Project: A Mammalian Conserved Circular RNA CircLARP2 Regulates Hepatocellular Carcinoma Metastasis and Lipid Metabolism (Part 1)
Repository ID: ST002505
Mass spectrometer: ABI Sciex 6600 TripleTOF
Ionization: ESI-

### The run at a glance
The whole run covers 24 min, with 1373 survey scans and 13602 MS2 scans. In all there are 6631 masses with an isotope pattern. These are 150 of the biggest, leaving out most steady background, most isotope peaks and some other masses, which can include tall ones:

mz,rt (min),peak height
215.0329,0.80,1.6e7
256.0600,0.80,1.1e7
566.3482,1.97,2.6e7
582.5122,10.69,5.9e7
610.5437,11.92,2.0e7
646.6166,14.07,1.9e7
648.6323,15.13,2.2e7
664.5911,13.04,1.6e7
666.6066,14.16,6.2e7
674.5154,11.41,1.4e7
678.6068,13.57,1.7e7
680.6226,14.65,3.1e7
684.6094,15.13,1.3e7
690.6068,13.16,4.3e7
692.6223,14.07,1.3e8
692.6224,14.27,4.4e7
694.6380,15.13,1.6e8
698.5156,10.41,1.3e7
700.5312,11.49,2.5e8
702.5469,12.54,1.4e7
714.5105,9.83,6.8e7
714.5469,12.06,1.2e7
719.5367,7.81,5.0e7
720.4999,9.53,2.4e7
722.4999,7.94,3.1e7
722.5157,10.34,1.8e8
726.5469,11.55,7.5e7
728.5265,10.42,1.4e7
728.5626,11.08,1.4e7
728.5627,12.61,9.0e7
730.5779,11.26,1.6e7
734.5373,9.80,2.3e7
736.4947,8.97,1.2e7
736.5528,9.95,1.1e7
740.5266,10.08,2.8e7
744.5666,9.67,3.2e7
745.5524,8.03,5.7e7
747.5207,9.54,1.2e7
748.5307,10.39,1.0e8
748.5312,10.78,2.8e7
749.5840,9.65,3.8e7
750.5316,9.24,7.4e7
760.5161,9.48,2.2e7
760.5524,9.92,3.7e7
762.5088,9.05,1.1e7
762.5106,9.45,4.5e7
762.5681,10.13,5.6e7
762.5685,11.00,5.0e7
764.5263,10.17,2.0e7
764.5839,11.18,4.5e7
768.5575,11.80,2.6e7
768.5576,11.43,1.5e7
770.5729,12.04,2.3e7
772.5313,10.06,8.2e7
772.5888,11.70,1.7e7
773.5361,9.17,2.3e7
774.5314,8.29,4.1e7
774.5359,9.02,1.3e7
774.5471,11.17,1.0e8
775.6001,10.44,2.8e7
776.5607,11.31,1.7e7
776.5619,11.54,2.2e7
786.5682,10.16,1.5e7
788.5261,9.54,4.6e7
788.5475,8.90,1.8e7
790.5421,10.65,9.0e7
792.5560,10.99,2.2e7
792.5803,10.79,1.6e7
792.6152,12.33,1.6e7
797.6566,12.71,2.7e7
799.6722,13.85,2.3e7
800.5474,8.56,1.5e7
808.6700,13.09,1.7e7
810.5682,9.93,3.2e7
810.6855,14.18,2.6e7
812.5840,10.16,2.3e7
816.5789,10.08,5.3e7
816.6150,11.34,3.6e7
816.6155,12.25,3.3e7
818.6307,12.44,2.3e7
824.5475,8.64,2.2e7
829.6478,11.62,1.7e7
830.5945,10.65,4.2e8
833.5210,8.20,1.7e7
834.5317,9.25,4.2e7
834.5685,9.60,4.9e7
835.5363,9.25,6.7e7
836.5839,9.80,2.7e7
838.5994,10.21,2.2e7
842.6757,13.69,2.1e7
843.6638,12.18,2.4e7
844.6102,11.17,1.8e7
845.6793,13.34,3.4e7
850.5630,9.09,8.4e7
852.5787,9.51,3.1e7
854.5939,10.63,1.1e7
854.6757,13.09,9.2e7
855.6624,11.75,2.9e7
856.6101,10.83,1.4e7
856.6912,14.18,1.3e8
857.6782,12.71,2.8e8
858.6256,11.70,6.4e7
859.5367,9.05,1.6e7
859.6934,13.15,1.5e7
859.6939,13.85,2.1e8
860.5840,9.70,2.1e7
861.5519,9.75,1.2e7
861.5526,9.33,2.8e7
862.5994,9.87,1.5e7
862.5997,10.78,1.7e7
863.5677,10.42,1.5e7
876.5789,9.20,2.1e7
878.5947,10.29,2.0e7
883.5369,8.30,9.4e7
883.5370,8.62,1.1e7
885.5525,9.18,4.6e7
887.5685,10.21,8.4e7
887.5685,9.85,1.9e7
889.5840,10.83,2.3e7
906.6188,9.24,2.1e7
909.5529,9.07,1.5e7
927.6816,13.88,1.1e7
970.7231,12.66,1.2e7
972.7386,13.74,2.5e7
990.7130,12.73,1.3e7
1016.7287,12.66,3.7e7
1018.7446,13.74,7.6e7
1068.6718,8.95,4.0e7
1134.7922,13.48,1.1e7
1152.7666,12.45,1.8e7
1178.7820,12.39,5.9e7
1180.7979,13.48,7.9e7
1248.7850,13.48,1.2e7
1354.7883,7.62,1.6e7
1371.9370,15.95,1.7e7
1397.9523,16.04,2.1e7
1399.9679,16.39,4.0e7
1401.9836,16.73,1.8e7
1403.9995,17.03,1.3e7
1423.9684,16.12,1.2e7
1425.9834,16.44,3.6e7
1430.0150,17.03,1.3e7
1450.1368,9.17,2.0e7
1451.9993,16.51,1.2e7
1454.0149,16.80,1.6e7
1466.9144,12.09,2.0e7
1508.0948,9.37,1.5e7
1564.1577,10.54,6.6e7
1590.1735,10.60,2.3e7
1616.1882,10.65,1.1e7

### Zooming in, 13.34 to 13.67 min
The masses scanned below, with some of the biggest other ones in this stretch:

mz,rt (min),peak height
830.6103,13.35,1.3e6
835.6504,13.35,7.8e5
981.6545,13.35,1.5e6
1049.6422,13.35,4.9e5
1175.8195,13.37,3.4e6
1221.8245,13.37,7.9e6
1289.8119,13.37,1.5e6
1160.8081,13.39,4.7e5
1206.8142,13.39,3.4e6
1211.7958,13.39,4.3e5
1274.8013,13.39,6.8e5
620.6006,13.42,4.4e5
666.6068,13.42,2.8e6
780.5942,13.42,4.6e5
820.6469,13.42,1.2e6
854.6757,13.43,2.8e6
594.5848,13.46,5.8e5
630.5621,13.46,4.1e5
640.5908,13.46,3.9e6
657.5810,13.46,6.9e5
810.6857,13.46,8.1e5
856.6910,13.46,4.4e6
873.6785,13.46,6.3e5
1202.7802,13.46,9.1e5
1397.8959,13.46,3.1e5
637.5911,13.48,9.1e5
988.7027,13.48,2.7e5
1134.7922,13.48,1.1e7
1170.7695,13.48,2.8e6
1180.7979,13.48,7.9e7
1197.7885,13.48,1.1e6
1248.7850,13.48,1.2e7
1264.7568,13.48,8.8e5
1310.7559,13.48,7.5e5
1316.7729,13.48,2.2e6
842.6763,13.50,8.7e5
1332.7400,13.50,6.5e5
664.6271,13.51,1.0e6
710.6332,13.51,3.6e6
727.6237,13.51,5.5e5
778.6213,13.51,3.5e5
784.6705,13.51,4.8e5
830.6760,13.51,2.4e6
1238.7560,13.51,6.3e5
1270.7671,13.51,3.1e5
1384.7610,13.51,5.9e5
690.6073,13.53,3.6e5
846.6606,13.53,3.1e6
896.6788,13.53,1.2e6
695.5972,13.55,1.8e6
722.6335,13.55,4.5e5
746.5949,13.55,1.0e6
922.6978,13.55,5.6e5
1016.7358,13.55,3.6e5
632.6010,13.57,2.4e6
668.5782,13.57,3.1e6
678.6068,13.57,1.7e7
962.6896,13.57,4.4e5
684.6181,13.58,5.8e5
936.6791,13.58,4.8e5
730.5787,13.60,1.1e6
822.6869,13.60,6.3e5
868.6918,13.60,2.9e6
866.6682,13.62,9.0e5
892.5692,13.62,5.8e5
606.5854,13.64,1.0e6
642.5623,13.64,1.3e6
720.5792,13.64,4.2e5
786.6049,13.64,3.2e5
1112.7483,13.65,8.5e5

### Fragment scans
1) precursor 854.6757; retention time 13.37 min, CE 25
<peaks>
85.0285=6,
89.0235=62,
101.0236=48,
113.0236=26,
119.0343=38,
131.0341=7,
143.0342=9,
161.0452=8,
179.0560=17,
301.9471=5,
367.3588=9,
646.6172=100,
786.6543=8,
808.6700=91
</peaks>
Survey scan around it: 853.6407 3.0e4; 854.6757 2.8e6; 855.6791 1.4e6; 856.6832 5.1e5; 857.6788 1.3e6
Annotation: Ion formula C49H92NO10-; adduct and structure open. (p = 1.00).
Fragment ions: 161.0452 C6H9O5-; 179.0560 C6H11O6-; 367.3588 C24H47O2-; 646.6172 C42H80NO3-; 808.6700 C48H90NO8-

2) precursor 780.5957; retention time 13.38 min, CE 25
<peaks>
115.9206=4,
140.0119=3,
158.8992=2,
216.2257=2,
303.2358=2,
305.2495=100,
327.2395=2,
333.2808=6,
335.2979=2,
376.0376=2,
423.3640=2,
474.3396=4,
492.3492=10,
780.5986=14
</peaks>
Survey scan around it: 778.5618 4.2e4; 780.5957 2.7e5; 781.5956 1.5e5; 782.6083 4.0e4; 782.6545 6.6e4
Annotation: Ion formula C45H83NO7P-; adduct and structure open. (p = 0.93). Likely class: Glycerophospholipids.
Fragment ions: 305.2495 C20H33O2-; 333.2808 C22H37O2-; 780.5986 precursor

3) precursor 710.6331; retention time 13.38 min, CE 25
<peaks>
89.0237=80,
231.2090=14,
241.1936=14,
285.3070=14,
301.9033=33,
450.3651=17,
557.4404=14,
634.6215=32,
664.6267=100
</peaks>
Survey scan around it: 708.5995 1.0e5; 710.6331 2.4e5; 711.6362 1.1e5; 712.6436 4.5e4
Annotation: Ion formula C43H84NO6-; adduct and structure open. (p = 0.96).
Fragment ions: 89.0237 C3H5O3-; 664.6267 C42H82NO4-

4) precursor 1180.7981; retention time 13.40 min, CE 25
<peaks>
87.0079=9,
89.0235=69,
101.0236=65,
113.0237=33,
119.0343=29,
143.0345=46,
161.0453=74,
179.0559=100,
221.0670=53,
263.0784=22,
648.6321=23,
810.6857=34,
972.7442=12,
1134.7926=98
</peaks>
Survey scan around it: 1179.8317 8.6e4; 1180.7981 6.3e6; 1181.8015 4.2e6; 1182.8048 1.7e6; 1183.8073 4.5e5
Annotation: Ion formula C61H114NO20-; adduct and structure open. (p = 0.98).
Fragment ions: 143.0345 C6H7O4-; 161.0453 C6H9O5-; 179.0559 C6H11O6-; 221.0670 C8H13O7-; 263.0784 C10H15O8-; 810.6857 C48H92NO8-; 1134.7926 C60H112NO18-

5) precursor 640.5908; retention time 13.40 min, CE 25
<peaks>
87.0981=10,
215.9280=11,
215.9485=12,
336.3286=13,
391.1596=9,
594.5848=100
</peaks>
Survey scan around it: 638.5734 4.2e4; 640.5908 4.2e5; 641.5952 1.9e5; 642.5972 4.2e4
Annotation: Ion formula C39H78NO5-; adduct and structure open. (p = 0.97). Likely class: Sphingolipids.
Fragment ions: 336.3286 C22H42NO-; 594.5848 C38H76NO3-

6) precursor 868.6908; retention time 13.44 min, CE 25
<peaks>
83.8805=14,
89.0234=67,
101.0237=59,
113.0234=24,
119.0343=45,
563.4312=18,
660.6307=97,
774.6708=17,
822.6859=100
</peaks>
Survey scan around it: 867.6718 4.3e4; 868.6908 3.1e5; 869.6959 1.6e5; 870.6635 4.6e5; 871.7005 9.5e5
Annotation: Ion formula C50H94NO10-; adduct and structure open. (p = 0.99).
Fragment ions: 101.0237 C4H5O3-; 660.6307 C43H82NO3-; 822.6859 C49H92NO8-

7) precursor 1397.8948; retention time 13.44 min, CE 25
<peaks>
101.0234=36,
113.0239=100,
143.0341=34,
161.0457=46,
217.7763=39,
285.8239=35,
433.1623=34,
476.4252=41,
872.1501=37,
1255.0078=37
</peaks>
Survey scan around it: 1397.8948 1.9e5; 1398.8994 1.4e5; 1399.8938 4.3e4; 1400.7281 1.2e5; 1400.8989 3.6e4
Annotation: Tentative composition C70H129N2O25-. (p = 0.61).
Fragment ions: 113.0239 C5H5O3-; 161.0457 C6H9O5-; 476.4252 C31H56O3-•

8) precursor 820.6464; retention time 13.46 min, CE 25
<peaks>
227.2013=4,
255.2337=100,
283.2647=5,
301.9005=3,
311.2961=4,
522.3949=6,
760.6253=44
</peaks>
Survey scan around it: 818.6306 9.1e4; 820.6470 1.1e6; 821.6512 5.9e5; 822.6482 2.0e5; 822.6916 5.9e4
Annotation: A weak lead: PC O-36:0, C44H90NO7P, [M+HCOO]-. (p = 0.62).
Fragment ions: 255.2337 C16H31O2-; 283.2647 C18H35O2-; 522.3949 C27H57NO6P-; 760.6253 C43H87NO7P-

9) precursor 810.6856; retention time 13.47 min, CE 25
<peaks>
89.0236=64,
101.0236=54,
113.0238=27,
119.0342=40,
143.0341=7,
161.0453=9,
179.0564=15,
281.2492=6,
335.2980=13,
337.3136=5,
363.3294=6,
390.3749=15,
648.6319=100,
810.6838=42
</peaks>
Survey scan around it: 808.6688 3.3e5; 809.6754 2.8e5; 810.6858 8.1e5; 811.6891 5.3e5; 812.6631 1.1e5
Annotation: Comes out with scan 4, whose fragments include this mass, so it may be a piece broken off in the ion source. From this scan alone: Lipid HexCer 42:1;O2 (C48H93NO8, [M-H]-); chains and positions are not fixed.

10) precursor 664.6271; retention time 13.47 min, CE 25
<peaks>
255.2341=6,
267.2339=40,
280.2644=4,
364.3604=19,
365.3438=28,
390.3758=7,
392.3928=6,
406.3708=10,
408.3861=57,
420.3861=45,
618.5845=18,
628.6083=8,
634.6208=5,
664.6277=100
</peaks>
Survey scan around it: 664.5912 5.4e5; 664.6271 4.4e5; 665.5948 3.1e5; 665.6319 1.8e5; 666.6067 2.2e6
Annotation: Comes out with scan 3, and the two masses fit one molecule, C42H83NO4, as [M+HCOO]- there and [M-H]- here. A weak lead: Cer 42:1;O3, C42H83NO4, [M-H]-. (p = 0.58) The spectrum may be mixed.
Fragment ions: 255.2341 C16H31O2-; 267.2339 C17H31O2-; 280.2644 C18H34NO-; 364.3604 C24H46NO-; 365.3438 C24H45O2-; 390.3758 C26H48NO-; 406.3708 C26H48NO2-; 408.3861 C26H50NO2-; 420.3861 C27H50NO2-; 618.5845 C40H76NO3-; 664.6277 precursor

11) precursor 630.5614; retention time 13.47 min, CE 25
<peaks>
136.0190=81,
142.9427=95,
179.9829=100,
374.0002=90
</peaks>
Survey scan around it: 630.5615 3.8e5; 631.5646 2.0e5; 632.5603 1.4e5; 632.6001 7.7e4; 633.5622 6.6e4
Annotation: Comes out with scan 5, and together they fit one molecule, C38H77NO3, as [M+HCOO]- there and [M+Cl]- here. That would make the ion C38H77ClNO3-.

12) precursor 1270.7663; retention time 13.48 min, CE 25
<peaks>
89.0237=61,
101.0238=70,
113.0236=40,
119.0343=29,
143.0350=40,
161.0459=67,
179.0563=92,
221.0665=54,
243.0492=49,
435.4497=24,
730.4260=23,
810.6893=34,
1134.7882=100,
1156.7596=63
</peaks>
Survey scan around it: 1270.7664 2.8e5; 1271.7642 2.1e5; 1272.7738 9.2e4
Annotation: No confident formula. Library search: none.

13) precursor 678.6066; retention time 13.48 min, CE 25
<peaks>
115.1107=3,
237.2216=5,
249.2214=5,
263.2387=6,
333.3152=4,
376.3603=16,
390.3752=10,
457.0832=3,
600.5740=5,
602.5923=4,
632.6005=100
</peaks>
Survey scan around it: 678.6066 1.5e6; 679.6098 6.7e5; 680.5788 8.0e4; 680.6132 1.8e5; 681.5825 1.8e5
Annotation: Ion formula C42H80NO5-; adduct and structure open. (p = 1.00). Likely class: Sphingolipids.
Fragment ions: 263.2387 C18H31O-; 376.3603 C25H46NO-; 390.3752 C26H48NO-; 600.5740 C40H74NO2-; 632.6005 C41H78NO3-

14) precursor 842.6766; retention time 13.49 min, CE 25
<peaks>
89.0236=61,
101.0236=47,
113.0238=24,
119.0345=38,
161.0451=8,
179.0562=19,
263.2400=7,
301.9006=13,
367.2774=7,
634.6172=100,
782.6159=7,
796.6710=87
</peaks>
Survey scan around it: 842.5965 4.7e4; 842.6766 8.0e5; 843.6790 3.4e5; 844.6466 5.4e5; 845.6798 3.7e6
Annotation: Ion formula C48H92NO10-; adduct and structure open. (p = 0.99).
Fragment ions: 113.0238 C5H5O3-; 119.0345 C4H7O4-; 161.0451 C6H9O5-; 179.0562 C6H11O6-; 634.6172 C41H80NO3-; 782.6159 C45H84NO9-; 796.6710 C47H90NO8-

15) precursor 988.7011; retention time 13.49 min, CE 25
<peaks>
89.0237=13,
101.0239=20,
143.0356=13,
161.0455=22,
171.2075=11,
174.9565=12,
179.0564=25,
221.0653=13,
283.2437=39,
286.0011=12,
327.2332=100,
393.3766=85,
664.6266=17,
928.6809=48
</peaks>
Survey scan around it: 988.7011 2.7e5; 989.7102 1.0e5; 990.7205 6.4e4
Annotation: Neutral losses: C2H4O2 to 928.6809. No confident formula. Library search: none.

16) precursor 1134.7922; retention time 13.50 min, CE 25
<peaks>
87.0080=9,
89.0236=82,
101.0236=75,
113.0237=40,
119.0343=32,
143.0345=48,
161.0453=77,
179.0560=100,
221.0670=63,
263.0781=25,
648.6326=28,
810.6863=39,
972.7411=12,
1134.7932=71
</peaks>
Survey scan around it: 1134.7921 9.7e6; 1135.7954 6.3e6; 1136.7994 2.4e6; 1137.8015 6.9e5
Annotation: Elutes with scan 4, and together they fit one molecule, C60H113NO18, as [M+HCOO]- there and [M-H]- here. The ion is then C60H112NO18-.
Ranked candidates for C60H113NO18 [M-H]-: CCCCCCCCCCCCCC=CC(O)C(COC1OC(CO)C(OC2OC(CO)C(OC3OC(CO)C(O)C(O)C3O)C(O)C2O)C(O)C1O)NC(=O)CCCCCCCCCCCCCCCCCCCCCCC: 5%; CCCCCCCCCCCCCC=CC(O)C(COC1OC(CO)C(O)C(OC2OC(CO)C(O)C(O)C2O)C1OC1OC(CO)C(O)C(O)C1O)NC(=O)CCCCCCCCCCCCCCCCCCCCCCC: 4%; CCCCCCCCCCCCCC=CC(O)C(COC1OC(COC2OC(CO)C(OC3OC(CO)C(O)C(O)C3O)C(O)C2O)C(O)C(O)C1O)NC(=O)CCCCCCCCCCCCCCCCCCCCCCC: 3%; something else: 88%
Fragment ions: 143.0345 C6H7O4-; 161.0453 C6H9O5-; 179.0560 C6H11O6-; 221.0670 C8H13O7-; 263.0781 C10H15O8-; 648.6326 C42H82NO3-; 810.6863 C48H92NO8-; 972.7411 C54H102NO13-; 1134.7932 precursor

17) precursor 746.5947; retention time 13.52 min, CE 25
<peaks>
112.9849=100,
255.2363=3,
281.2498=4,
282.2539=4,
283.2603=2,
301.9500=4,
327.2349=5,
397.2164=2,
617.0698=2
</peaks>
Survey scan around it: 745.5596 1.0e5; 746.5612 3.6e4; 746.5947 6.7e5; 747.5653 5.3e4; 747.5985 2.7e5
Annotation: Elutes with scan 13, and together they fit one molecule, C41H79NO3, as [M+HCOO]- there and [M+HCOO+HCOONa]- here. Going by this scan only: Ion formula C43H79F3NO5-; adduct and structure open. This ion alone may not settle the call.

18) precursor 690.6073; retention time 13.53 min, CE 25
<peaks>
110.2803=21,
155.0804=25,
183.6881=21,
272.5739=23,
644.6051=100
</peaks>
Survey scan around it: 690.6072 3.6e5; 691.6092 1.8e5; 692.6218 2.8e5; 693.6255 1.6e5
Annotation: Ion formula C43H80NO5-; adduct and structure open. This scan alone may not settle the call.

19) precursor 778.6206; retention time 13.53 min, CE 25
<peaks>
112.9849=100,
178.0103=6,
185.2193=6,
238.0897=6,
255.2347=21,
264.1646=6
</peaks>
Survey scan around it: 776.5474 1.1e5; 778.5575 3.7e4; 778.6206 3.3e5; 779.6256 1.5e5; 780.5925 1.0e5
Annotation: Elutes with scan 10, and together they fit one molecule, C42H83NO4, as [M-H]- there and [M+CF3COO]- here. The ion is then C44H83F3NO6-.

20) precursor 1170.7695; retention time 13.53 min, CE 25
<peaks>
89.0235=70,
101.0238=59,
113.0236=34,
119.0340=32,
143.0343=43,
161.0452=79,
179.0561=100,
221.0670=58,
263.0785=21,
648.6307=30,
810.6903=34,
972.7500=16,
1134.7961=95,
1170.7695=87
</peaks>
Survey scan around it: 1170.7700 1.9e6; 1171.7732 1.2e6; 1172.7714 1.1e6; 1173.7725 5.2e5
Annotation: Comes out with scan 16, and the two masses fit one molecule, C60H113NO18, as [M-H]- there and [M+Cl]- here. The ion is then C60H113ClNO18-.
Ranked candidates for C60H113NO18 [M+Cl]-: CCCCCCCCCCCCCC=CC(O)C(COC1OC(CO)C(OC2OC(CO)C(OC3OC(CO)C(O)C(O)C3O)C(O)C2O)C(O)C1O)NC(=O)CCCCCCCCCCCCCCCCCCCCCCC: 13%; CCCCCCCCCCCCCC=CC(O)C(COC1OC(COC2OC(CO)C(OC3OC(CO)C(O)C(O)C3O)C(O)C2O)C(O)C(O)C1O)NC(=O)CCCCCCCCCCCCCCCCCCCCCCC: 9%; something else: 78%
Fragment ions: 101.0238 C4H5O3-; 161.0452 C6H9O5-; 179.0561 C6H11O6-; 221.0670 C8H13O7-; 263.0785 C10H15O8-; 972.7500 C52H107ClNO12-; 1170.7695 precursor

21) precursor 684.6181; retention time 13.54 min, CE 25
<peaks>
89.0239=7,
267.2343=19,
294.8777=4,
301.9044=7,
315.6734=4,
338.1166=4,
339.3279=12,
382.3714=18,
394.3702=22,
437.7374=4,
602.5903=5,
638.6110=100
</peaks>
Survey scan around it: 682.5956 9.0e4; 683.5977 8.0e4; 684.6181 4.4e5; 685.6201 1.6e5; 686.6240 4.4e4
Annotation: Ion formula C41H82NO6-; adduct and structure open. (p = 1.00). Likely class: Sphingolipids.
Fragment ions: 89.0239 C3H5O3-; 267.2343 C17H31O2-; 339.3279 C22H43O2-; 394.3702 C25H48NO2-; 602.5903 C40H76NO2-; 638.6110 C40H80NO4-

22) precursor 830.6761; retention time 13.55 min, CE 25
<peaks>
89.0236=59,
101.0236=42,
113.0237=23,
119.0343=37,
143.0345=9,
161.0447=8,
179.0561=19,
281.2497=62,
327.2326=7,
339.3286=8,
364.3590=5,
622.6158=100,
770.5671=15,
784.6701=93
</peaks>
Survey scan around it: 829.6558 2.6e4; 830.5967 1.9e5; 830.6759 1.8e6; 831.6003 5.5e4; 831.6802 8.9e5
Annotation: Ion formula C47H92NO10-; adduct and structure open. (p = 0.99). Likely class: Sphingolipids.
Fragment ions: 143.0345 C6H7O4-; 179.0561 C6H11O6-; 281.2497 C18H33O2-; 339.3286 C22H43O2-; 364.3590 C24H46NO-; 622.6158 C40H80NO3-; 784.6701 C46H90NO8-

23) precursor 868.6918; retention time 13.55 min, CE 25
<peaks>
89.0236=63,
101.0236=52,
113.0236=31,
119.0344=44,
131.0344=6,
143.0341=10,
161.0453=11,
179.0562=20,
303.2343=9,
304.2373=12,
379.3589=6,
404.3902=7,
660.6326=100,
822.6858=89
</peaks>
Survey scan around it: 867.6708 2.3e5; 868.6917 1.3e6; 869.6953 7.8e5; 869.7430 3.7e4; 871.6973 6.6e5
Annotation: Ion formula C50H94NO10-; adduct and structure open. (p = 0.99).
Fragment ions: 119.0344 C4H7O4-; 131.0344 C5H7O4-; 161.0453 C6H9O5-; 179.0562 C6H11O6-; 303.2343 C20H31O2-; 379.3589 C25H47O2-; 404.3902 C27H50NO-; 660.6326 C43H82NO3-; 822.6858 C49H92NO8-

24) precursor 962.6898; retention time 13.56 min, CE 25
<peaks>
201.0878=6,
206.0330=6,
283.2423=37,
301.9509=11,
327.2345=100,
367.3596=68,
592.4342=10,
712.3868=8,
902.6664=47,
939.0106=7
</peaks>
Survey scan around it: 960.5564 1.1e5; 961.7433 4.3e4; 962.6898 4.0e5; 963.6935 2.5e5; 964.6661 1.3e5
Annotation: Lipid: PC 22:6_24:0 (C54H96NO8P, [M+HCOO]-).
Fragment ions: 327.2345 C22H31O2-; 367.3596 C24H47O2-; 902.6664 C53H93NO8P-

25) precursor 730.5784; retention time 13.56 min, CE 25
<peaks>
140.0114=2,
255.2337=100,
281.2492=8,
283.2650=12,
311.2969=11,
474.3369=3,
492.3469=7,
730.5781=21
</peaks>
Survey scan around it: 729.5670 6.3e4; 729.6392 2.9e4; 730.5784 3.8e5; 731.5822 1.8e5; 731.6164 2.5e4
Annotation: Ion formula C41H81NO7P-; adduct and structure open. (p = 0.98). Likely class: Glycerophospholipids.
Fragment ions: 255.2337 C16H31O2-; 281.2492 C18H33O2-; 283.2650 C18H35O2-; 311.2969 C20H39O2-; 492.3469 C25H51NO6P-; 730.5781 precursor

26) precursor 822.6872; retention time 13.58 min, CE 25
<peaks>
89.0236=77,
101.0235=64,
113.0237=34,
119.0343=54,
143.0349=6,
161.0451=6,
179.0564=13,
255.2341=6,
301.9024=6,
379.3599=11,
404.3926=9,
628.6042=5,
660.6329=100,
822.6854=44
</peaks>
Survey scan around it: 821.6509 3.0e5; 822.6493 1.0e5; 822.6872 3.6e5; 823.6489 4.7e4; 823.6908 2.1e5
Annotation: Comes out with scan 6, and together they fit one molecule, C49H93NO8, as [M+HCOO]- there and [M-H]- here. Lipid HexCer 43:2;O2 (C49H93NO8, [M-H]-); chains and positions are not fixed. (p = 0.98).
Fragment ions: 119.0343 C4H7O4-; 143.0349 C6H7O4-; 161.0451 C6H9O5-; 179.0564 C6H11O6-; 255.2341 C16H31O2-; 379.3599 C25H47O2-; 628.6042 C42H78NO2-; 660.6329 C43H82NO3-; 822.6854 precursor

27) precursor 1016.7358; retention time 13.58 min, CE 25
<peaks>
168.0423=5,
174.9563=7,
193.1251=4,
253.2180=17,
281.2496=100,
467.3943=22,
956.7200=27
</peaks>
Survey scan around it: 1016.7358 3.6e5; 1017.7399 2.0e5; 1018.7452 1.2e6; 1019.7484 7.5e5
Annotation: Ion C59H103NO10P-, likely [M+HCOO]- of C58H102NO8P; structure open. (p = 0.96). Likely class: Glycerophospholipids.
Fragment ions: 253.2180 C16H29O2-; 281.2496 C18H33O2-

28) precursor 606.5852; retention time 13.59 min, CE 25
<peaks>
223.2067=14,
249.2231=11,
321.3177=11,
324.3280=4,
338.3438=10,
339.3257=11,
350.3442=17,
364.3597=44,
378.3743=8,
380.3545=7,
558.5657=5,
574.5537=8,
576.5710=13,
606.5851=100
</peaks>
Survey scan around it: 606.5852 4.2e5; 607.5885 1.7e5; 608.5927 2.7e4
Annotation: Ion C39H76NO3-, likely [M-H]- of C39H77NO3; structure open. (p = 0.97). Likely class: Sphingolipids.
Fragment ions: 223.2067 C15H27O-; 249.2231 C17H29O-; 321.3177 C22H41O-; 324.3280 C21H42NO-; 338.3438 C22H44NO-; 350.3442 C23H44NO-; 364.3597 C24H46NO-; 378.3743 C25H48NO-; 380.3545 C24H46NO2-; 606.5851 precursor

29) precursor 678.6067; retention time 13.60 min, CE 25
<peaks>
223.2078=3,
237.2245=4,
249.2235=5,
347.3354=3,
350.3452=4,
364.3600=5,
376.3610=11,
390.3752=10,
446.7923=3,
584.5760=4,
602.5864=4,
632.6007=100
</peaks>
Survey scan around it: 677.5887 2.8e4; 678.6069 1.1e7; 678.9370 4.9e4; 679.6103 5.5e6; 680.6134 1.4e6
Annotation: Ion formula C42H80NO5-; adduct and structure open. (p = 1.00). Likely class: Sphingolipids.
Fragment ions: 249.2235 C17H29O-; 364.3600 C24H46NO-; 390.3752 C26H48NO-; 632.6007 C41H78NO3-

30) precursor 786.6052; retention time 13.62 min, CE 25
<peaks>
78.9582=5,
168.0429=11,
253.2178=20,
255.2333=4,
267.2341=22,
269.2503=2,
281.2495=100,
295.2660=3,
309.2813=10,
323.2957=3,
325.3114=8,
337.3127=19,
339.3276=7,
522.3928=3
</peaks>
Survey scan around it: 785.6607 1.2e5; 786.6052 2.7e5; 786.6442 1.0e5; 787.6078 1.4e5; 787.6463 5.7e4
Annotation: [M-H]- of PE 39:1, C44H86NO8P (rule-based lipid annotation).
Fragment ions: 168.0429 C4H11NO4P-; 253.2178 C16H29O2-; 267.2341 C17H31O2-; 281.2495 C18H33O2-; 309.2813 C20H37O2-; 325.3114 C21H41O2-; 337.3127 C22H41O2-; 339.3276 C22H43O2-

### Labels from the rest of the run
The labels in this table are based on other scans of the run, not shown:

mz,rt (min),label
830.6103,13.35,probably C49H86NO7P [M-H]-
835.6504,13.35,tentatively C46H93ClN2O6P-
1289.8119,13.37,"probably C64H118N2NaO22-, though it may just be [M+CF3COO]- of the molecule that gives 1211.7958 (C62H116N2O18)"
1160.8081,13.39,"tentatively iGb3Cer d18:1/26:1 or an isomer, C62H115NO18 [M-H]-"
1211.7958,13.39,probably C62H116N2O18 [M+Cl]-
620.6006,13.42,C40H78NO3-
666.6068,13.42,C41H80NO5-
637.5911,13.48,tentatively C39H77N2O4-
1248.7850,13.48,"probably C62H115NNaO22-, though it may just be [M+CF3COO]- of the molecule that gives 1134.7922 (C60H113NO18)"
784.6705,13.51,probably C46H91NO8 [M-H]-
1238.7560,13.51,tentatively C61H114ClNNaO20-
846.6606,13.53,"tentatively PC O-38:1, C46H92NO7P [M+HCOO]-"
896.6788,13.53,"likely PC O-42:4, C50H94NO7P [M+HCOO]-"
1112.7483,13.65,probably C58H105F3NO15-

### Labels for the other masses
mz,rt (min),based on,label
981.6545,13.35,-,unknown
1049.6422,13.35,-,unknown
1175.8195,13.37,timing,probably [M-H]- of the molecule that gives 1211.7958 (C62H116N2O18)
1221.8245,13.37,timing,probably [M+HCOO]- of the molecule that gives 1211.7958 (C62H116N2O18)
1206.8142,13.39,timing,probably [M+HCOO]- of the molecule that gives 1160.8081 (tentatively iGb3Cer d18:1/26:1 or an isomer)
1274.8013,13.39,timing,probably [M+CF3COO]- of the molecule that gives 1160.8081 (tentatively iGb3Cer d18:1/26:1 or an isomer)
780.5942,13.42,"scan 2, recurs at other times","C45H83NO7P- (perhaps background, or a peak's tail)"
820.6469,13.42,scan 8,"tentatively PC O-36:0, C44H90NO7P [M+HCOO]-"
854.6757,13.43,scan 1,C49H92NO10-
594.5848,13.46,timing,probably [M-H]- of the molecule that gives 640.5908 (C38H77NO3)
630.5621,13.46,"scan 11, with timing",probably [M+Cl]- of the molecule that gives 640.5908 (C38H77NO3)
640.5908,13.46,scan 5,"C39H78NO5-, which with 594.5848, 630.5621 and 657.5810 fits [M+HCOO]- of C38H77NO3"
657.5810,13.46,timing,probably [M+NO3]- of the molecule that gives 640.5908 (C38H77NO3)
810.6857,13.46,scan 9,"likely HexCer 42:1;O2, C48H93NO8 [M-H]-"
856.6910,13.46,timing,probably [M+HCOO]- of the molecule that gives 810.6857 (likely HexCer 42:1;O2)
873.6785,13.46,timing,probably [M+NO3]- of the molecule that gives 810.6857 (likely HexCer 42:1;O2)
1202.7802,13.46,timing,probably [M-H+HCOONa]- of the molecule that gives 1134.7922 (C60H113NO18)
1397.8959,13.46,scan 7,tentatively C70H129N2O25-
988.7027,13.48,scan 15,unknown
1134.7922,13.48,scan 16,probably C60H113NO18 [M-H]-
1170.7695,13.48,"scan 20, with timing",probably [M+Cl]- of the molecule that gives 1134.7922 (C60H113NO18)
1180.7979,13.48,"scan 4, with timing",probably [M+HCOO]- of the molecule that gives 1134.7922 (C60H113NO18)
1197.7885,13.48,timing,probably [M+NO3]- of the molecule that gives 1134.7922 (C60H113NO18)
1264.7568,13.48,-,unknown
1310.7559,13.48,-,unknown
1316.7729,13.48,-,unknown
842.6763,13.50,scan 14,C48H92NO10-
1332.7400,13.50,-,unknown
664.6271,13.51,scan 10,"tentatively Cer 42:1;O3, C42H83NO4 [M-H]- (the spectrum may be mixed)"
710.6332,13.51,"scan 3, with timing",probably [M+HCOO]- of the molecule that gives 664.6271 (tentatively Cer 42:1;O3)
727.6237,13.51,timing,probably [M+NO3]- of the molecule that gives 664.6271 (tentatively Cer 42:1;O3)
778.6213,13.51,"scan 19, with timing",probably [M+CF3COO]- of the molecule that gives 664.6271 (tentatively Cer 42:1;O3)
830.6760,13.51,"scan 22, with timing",probably [M+HCOO]- of the molecule that gives 784.6705 (C46H91NO8)
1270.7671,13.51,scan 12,unknown
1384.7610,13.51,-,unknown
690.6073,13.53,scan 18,probably C43H80NO5-
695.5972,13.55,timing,probably [M+NO3]- of the molecule that gives 678.6068 (C41H79NO3)
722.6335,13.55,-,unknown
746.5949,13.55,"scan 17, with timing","probably C43H79F3NO5-, though it may just be [M+HCOO+HCOONa]- of the molecule that gives 678.6068 (C41H79NO3)"
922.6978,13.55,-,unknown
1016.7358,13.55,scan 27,probably C58H102NO8P [M+HCOO]-
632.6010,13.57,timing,probably [M-H]- of the molecule that gives 678.6068 (C41H79NO3)
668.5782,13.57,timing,probably [M+Cl]- of the molecule that gives 678.6068 (C41H79NO3)
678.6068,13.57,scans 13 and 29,"C42H80NO5-, which with 632.6010, 668.5782 and 695.5972 fits [M+HCOO]- of C41H79NO3"
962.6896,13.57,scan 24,"PC 22:6_24:0, C54H96NO8P [M+HCOO]-"
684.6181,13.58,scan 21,C41H82NO6-
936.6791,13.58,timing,probably [M+CF3COO]- of the molecule that gives 822.6869 (HexCer 43:2;O2)
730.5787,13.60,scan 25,C41H81NO7P-
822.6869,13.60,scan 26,"HexCer 43:2;O2, C49H93NO8 [M-H]-"
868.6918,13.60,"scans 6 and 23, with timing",probably [M+HCOO]- of the molecule that gives 822.6869 (HexCer 43:2;O2)
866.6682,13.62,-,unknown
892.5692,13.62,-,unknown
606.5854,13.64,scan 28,probably C39H77NO3 [M-H]-
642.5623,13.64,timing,probably [M+Cl]- of the molecule that gives 606.5854 (C39H77NO3)
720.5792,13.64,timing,probably [M+CF3COO]- of the molecule that gives 606.5854 (C39H77NO3)
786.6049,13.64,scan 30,"PE 39:1, C44H86NO8P [M-H]-"

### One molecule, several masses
- At 13.39 min, 3 masses probably come from one molecule, tentatively iGb3Cer d18:1/26:1 or an isomer (C62H115NO18): 1160.8081 [M-H]-, 1206.8142 [M+HCOO]- and 1274.8013 [M+CF3COO]-.
- At 13.39 min, 3 masses probably come from one molecule, C62H116N2O18: 1211.7958 [M+Cl]-, 1175.8195 [M-H]- and 1221.8245 [M+HCOO]-.
- At 13.46 min, 3 masses probably come from one molecule, likely HexCer 42:1;O2 (C48H93NO8): 810.6857 [M-H]-, 856.6910 [M+HCOO]- and 873.6785 [M+NO3]-.
- At 13.46 min, 4 masses probably come from one molecule, C38H77NO3: 640.5908 [M+HCOO]-, 594.5848 [M-H]-, 630.5621 [M+Cl]- and 657.5810 [M+NO3]-.
- At 13.48 min, 5 masses probably come from one molecule, C60H113NO18: 1134.7922 [M-H]-, 1180.7979 [M+HCOO]-, 1170.7695 [M+Cl]-, 1197.7885 [M+NO3]- and 1202.7802 [M-H+HCOONa]-.
- At 13.51 min, 4 masses probably come from one molecule, tentatively Cer 42:1;O3 (C42H83NO4): 664.6271 [M-H]-, 710.6332 [M+HCOO]-, 727.6237 [M+NO3]- and 778.6213 [M+CF3COO]-.
- At 13.51 min, 2 masses probably come from one molecule, C46H91NO8: 784.6705 [M-H]- and 830.6760 [M+HCOO]-.
- At 13.57 min, 4 masses probably come from one molecule, C41H79NO3: 678.6068 [M+HCOO]-, 632.6010 [M-H]-, 668.5782 [M+Cl]- and 695.5972 [M+NO3]-.
- At 13.60 min, 3 masses probably come from one molecule, HexCer 43:2;O2 (C49H93NO8): 822.6869 [M-H]-, 868.6918 [M+HCOO]- and 936.6791 [M+CF3COO]-.
- At 13.64 min, 3 masses probably come from one molecule, C39H77NO3: 606.5854 [M-H]-, 642.5623 [M+Cl]- and 720.5792 [M+CF3COO]-.